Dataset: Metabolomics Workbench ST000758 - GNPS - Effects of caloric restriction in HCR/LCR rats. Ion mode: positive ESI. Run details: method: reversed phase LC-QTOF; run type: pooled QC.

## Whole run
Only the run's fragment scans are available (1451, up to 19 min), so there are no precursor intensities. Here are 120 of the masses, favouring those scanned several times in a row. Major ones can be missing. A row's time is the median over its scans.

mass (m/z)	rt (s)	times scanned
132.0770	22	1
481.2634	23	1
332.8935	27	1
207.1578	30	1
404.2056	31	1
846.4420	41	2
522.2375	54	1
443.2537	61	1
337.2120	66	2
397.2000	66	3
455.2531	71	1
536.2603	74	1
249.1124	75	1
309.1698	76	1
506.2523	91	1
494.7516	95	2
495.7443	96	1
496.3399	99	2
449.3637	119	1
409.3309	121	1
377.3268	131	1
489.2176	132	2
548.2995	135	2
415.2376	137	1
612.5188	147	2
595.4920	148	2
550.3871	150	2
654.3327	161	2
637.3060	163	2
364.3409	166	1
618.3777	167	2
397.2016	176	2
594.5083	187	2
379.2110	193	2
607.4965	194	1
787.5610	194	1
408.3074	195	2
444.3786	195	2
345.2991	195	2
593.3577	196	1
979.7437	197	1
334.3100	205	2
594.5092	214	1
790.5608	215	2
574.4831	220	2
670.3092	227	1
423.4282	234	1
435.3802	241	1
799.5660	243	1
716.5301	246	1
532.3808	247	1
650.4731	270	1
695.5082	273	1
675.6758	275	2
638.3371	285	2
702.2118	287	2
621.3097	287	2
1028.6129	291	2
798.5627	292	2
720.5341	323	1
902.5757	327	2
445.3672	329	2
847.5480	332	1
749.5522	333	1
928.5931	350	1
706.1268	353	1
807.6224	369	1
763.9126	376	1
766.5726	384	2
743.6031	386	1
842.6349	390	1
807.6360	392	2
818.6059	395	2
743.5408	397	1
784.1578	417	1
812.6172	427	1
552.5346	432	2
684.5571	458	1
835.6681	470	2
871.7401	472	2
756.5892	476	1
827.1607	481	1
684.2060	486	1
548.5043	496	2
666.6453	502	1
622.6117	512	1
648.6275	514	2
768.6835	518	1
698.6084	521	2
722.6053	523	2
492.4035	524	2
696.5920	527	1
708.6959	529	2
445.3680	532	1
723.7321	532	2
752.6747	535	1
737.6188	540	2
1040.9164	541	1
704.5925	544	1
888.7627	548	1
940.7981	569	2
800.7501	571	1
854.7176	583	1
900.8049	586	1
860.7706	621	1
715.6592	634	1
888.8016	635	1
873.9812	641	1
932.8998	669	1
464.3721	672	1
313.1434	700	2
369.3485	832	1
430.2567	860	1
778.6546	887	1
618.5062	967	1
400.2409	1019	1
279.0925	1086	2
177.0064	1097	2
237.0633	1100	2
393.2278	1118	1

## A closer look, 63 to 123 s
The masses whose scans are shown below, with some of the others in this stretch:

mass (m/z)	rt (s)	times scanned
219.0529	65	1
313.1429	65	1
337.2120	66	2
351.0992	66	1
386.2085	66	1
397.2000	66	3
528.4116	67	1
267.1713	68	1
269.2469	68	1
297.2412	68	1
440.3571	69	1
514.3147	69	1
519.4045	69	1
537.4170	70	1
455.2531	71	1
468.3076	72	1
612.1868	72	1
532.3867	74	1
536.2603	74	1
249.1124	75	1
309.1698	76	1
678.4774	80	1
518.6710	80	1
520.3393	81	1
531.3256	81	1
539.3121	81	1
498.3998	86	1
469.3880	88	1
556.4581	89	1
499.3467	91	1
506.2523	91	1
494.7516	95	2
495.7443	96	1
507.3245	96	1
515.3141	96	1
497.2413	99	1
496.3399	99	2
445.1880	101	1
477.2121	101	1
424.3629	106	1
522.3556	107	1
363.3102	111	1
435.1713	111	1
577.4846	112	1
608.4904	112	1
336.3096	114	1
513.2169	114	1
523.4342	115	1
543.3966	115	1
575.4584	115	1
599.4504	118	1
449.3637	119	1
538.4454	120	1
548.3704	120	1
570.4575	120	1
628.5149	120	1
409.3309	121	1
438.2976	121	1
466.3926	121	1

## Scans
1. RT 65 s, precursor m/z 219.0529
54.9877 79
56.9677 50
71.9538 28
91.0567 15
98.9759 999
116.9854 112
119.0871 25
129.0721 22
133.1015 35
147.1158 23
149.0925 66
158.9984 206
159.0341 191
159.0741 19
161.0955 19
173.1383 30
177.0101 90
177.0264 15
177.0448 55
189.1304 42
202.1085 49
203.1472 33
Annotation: Reads as metal adduct ion.

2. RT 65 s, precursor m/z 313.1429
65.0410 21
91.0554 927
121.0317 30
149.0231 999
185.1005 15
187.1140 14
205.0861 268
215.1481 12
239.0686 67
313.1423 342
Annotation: Likely Benzyl butyl phthalate, CCCCOC(=O)c1ccccc1C(=O)OCc1ccccc1 or a close isomer (C19H20O4, [M+H]+). Likely class: Benzene and substituted derivatives. A better scan would help confirm this.
Peak assignments:
- 149.0231: C8H5O3+
- 205.0861: C12H13O3+
- 313.1423: C19H21O4+ (precursor)

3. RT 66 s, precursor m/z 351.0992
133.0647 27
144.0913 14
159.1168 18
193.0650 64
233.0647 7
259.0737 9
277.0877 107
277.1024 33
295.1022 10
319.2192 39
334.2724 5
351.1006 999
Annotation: Appears at about the same time as scan 2, and together they fit one molecule, C19H20O4, as [M+H]+ there and [M+K]+ here. So this ion is probably C19H20KO4+.

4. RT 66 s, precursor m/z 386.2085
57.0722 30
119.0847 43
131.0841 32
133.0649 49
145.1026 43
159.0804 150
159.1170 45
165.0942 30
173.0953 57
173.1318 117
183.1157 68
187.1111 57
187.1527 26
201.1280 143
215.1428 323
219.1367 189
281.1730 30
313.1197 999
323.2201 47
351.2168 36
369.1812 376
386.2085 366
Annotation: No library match. No formula scored well. Mass differences fit NH3 to 369.1812. By mass alone: 173.1318 C13H17+.

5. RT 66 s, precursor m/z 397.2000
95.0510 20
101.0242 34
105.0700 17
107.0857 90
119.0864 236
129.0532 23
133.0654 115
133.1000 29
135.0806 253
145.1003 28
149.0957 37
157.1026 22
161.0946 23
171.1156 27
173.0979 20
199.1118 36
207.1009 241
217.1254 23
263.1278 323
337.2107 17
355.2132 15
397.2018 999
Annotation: Ion formula probably C24H29O5+.
Peak assignments:
- 101.0242: C4H5O3+
- 105.0700: C8H9+
- 107.0857: C8H11+
- 119.0864: C9H11+
- 133.0654: C9H9O+
- 135.0806: C9H11O+
- 149.0957: C10H13O+
- 199.1118: C14H15O+
- 207.1009: C12H15O3+
- 263.1278: C15H19O4+
- 397.2018: C24H29O5+ (precursor)
Structure candidates for C24H30O6 [M+H-H2O]+, most likely first:
- Dimethyldibenzylidene sorbitol, Cc1ccc(C2OC3COC(c4ccc(C)c(C)c4)OC3C(C(O)CO)O2)cc1C (0.10)
- Cc1cc(C)cc(C2OC3COC(c4cc(C)cc(C)c4)OC3C(C(O)CO)O2)c1 (0.03)
- not listed (0.87)

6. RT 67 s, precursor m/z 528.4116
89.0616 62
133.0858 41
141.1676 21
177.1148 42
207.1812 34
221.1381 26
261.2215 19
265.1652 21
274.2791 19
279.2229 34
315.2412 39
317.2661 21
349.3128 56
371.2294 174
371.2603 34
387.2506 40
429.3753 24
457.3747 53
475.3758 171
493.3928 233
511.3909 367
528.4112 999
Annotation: The ion is C26H58NO9+. A better scan would help confirm this.

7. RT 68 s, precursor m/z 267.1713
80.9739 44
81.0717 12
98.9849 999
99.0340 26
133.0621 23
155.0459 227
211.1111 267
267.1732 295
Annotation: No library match. Tentative formulas, best first: C12H28O4P+ 0.34.

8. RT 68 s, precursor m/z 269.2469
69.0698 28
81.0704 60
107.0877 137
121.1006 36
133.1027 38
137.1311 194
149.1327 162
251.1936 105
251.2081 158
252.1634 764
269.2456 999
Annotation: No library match. No formula scored well. By mass alone: 81.0704 C6H9+.

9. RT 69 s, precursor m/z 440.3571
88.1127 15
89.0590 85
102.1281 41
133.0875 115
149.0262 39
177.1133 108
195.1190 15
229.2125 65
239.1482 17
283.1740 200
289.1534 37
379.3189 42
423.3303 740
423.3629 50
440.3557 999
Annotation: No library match. No formula scored well. Mass differences fit NH3 to 423.3303. By mass alone: 102.1281 C6H16N+, 89.0590 C4H9O2+.

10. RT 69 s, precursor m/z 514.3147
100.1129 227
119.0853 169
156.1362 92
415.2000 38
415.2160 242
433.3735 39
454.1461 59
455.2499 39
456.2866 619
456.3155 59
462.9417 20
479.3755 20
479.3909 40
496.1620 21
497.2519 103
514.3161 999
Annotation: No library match. Tentative formulas, best first: C30H44NO6+ 0.14. By mass alone: 119.0853 C9H11+, 100.1129 C6H14N+.

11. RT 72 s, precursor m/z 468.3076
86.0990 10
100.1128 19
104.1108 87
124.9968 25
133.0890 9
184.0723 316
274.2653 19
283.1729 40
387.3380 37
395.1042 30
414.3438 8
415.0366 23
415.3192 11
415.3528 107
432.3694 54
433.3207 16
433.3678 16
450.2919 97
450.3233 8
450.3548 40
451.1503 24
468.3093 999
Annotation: The ion is C22H47NO7P+. A better scan would help confirm this.

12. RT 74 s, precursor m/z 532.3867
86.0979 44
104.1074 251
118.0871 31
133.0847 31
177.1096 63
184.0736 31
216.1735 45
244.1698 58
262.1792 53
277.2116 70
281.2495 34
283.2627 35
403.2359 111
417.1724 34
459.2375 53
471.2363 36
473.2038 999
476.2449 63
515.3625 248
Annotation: Ion formula probably C28H54NO8+. A better scan would help confirm this.

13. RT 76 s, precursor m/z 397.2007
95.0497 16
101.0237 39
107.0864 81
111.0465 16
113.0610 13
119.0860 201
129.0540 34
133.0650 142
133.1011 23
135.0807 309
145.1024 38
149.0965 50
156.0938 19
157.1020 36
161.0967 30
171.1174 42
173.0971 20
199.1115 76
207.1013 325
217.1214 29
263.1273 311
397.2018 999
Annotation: Ion formula probably C24H29O5+.
Peak assignments:
- 95.0497: C6H7O+
- 101.0237: C4H5O3+
- 107.0864: C8H11+
- 119.0860: C9H11+
- 129.0540: C6H9O3+
- 133.0650: C9H9O+
- 133.1011: C10H13+
- 135.0807: C9H11O+
- 149.0965: C10H13O+
- 157.1020: C12H13+
- 161.0967: C11H13O+
- 171.1174: C13H15+
- 173.0971: C12H13O+
- 199.1115: C14H15O+
- 207.1013: C12H15O3+
- 217.1214: C14H17O2+
- 263.1273: C15H19O4+
- 397.2018: C24H29O5+ (precursor)
Structure candidates for C24H30O6 [M+H-H2O]+, most likely first:
- Dimethyldibenzylidene sorbitol, Cc1ccc(C2OC3COC(c4ccc(C)c(C)c4)OC3C(C(O)CO)O2)cc1C (0.10)
- Cc1cc(C)cc(C2OC3COC(c4cc(C)cc(C)c4)OC3C(C(O)CO)O2)c1 (0.03)
- not listed (0.87)

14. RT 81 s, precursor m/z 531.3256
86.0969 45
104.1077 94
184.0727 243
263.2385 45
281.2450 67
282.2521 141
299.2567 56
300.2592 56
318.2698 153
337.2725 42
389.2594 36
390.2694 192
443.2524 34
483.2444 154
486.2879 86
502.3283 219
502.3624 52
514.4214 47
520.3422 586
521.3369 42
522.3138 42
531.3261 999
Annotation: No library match. No formula scored well. By mass alone: 104.1077 C5H14NO+, 86.0969 C5H12N+.

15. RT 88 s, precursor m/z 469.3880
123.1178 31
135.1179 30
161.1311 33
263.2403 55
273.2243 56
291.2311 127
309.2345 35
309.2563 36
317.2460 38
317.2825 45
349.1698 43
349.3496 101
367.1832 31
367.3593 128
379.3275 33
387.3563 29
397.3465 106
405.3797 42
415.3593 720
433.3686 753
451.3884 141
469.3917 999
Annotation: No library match. Tentative formulas, best first: C28H53O5+ 0.63. If right, neutral C28H52O5, [M+H]+. Under C28H53O5+: fragment formulas: 433.3686 C28H49O3+, 415.3593 C28H47O2+, 397.3465 C28H45O+, 367.3593 C24H47O2+, 123.1178 C9H15+. Mass differences fit 2 H2O to 433.3686.

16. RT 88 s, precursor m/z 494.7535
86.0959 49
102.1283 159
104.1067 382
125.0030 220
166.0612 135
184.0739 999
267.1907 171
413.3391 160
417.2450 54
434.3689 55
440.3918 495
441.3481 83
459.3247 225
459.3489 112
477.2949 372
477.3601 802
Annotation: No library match. No formula scored well. By mass alone: 104.1067 C5H14NO+, 102.1283 C6H16N+.

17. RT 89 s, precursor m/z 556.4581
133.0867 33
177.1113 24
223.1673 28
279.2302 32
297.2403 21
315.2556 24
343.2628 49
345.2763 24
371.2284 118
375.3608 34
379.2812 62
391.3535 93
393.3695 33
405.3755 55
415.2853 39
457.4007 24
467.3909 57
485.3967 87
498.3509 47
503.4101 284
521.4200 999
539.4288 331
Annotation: Ion formula probably C32H62NO6+.
Peak assignments:
- 467.3909: C32H51O2+
- 503.4101: C32H55O4+
- 521.4200: C32H57O5+
- 539.4288: C32H59O6+
Structure candidates for C32H58O6 [M+NH4]+, most likely first:
- 13,20-dioxodotriacontanedioic acid, O=C(O)CCCCCCCCCCCC(=O)CCCCCCC(=O)CCCCCCCCCCCC(=O)O (0.34)
- not listed (0.66)

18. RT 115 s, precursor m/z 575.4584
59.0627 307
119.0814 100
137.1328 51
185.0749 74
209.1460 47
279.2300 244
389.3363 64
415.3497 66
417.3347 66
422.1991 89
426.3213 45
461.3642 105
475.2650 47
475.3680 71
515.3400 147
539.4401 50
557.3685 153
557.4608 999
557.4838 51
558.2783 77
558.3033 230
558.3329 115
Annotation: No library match. No formula scored well. By mass alone: 137.1328 C10H17+, 119.0814 C4H11N2O2+.

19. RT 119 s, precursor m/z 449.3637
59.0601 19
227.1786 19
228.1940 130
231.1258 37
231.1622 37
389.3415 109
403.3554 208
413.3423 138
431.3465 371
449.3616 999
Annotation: Ion formula probably C28H49O4+. This ion alone may not settle the call.

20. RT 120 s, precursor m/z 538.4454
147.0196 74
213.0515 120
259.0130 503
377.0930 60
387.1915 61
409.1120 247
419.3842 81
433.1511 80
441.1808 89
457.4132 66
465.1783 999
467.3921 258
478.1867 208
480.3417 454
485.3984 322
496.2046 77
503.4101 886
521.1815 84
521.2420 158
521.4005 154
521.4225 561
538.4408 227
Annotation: Likely formula C32H56O5 ([M+NH4]+, ion C32H60NO5+). Much of the strong signal is not assigned to this ion.

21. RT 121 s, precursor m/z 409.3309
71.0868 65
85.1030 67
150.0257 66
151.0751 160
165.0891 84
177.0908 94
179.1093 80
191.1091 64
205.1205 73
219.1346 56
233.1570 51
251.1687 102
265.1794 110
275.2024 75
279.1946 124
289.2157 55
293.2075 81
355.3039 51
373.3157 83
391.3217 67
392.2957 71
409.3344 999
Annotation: Ion formula probably C25H45O4+.

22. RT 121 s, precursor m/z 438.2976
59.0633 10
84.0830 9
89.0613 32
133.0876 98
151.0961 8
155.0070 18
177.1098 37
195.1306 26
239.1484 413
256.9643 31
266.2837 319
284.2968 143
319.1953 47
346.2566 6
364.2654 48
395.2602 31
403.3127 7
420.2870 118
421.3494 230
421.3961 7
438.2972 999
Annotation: The ion is C21H45NO6P+. A better scan would help confirm this.

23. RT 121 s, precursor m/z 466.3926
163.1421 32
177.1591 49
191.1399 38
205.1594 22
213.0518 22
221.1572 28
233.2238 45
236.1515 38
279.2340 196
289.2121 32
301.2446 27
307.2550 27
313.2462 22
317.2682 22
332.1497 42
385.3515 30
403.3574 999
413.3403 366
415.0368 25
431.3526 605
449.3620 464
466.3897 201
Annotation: Ion formula probably C28H52NO4+.
Peak assignments:
- 403.3574: C27H47O2+
- 413.3403: C28H45O2+
- 431.3526: C28H47O3+
- 449.3620: C28H49O4+
- 466.3897: C28H52NO4+ (precursor)
Structure candidates for C28H48O4 [M+NH4]+, most likely first:
- CC(C)CCCC(C)C1CCC2C(CC(=O)O)C(C3(C)CCC(O)CC3=O)CCC2(C)C1 (0.11)
- octacos-18-ene-2,3,10,16-tetrone, CCCCCCCCCC=CCC(=O)CCCCCC(=O)CCCCCCC(=O)C(C)=O (0.07)
- not listed (0.82)

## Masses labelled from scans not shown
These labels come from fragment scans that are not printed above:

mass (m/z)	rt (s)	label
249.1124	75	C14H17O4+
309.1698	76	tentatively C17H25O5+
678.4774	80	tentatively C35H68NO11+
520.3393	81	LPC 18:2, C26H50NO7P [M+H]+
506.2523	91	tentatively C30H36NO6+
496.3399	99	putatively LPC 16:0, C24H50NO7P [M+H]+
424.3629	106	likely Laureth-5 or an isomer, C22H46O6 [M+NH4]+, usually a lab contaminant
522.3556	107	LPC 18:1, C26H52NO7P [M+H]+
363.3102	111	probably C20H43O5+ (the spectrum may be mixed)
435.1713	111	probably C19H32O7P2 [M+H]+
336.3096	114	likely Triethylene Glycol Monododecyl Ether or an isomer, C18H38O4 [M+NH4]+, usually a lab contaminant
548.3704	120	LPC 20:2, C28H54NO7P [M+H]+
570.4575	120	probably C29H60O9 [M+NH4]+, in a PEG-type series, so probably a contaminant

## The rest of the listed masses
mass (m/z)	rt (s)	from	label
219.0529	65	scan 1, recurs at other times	probably a metal adduct ion (perhaps background, or a peak's tail)
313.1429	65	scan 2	likely Benzyl butyl phthalate or an isomer, C19H20O4 [M+H]+, usually a lab contaminant
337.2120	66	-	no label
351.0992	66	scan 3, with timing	probably [M+K]+ of the molecule that gives 313.1429 (likely Benzyl butyl phthalate or an isomer), usually a lab contaminant
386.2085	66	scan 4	no label
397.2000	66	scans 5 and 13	tentatively C24H29O5+
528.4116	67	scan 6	probably C26H58NO9+
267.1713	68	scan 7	no label
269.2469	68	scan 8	no label
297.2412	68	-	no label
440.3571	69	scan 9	no label
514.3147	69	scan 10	no label
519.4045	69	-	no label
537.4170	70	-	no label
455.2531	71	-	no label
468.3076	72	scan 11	probably C22H47NO7P+
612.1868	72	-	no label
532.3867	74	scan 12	tentatively C28H54NO8+
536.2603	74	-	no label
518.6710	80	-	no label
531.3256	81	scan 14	no label
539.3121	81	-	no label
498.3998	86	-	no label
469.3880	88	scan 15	no label
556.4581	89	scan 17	tentatively C32H62NO6+
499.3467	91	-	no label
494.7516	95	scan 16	no label
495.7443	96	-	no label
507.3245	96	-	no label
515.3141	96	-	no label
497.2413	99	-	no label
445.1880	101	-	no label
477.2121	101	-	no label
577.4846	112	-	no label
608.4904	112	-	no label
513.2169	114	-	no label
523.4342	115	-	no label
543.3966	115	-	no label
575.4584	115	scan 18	no label
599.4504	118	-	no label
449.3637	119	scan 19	tentatively C28H49O4+
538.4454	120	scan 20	probably C32H56O5 [M+NH4]+ (the spectrum may be mixed)
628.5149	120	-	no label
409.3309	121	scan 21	tentatively C25H45O4+
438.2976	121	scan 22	probably C21H45NO6P+
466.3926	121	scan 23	tentatively C28H52NO4+

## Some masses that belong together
- At 65 s, 2 masses probably come from one molecule, likely Benzyl butyl phthalate or an isomer (C19H20O4), usually a lab contaminant: 313.1429 [M+H]+ and 351.0992 [M+K]+.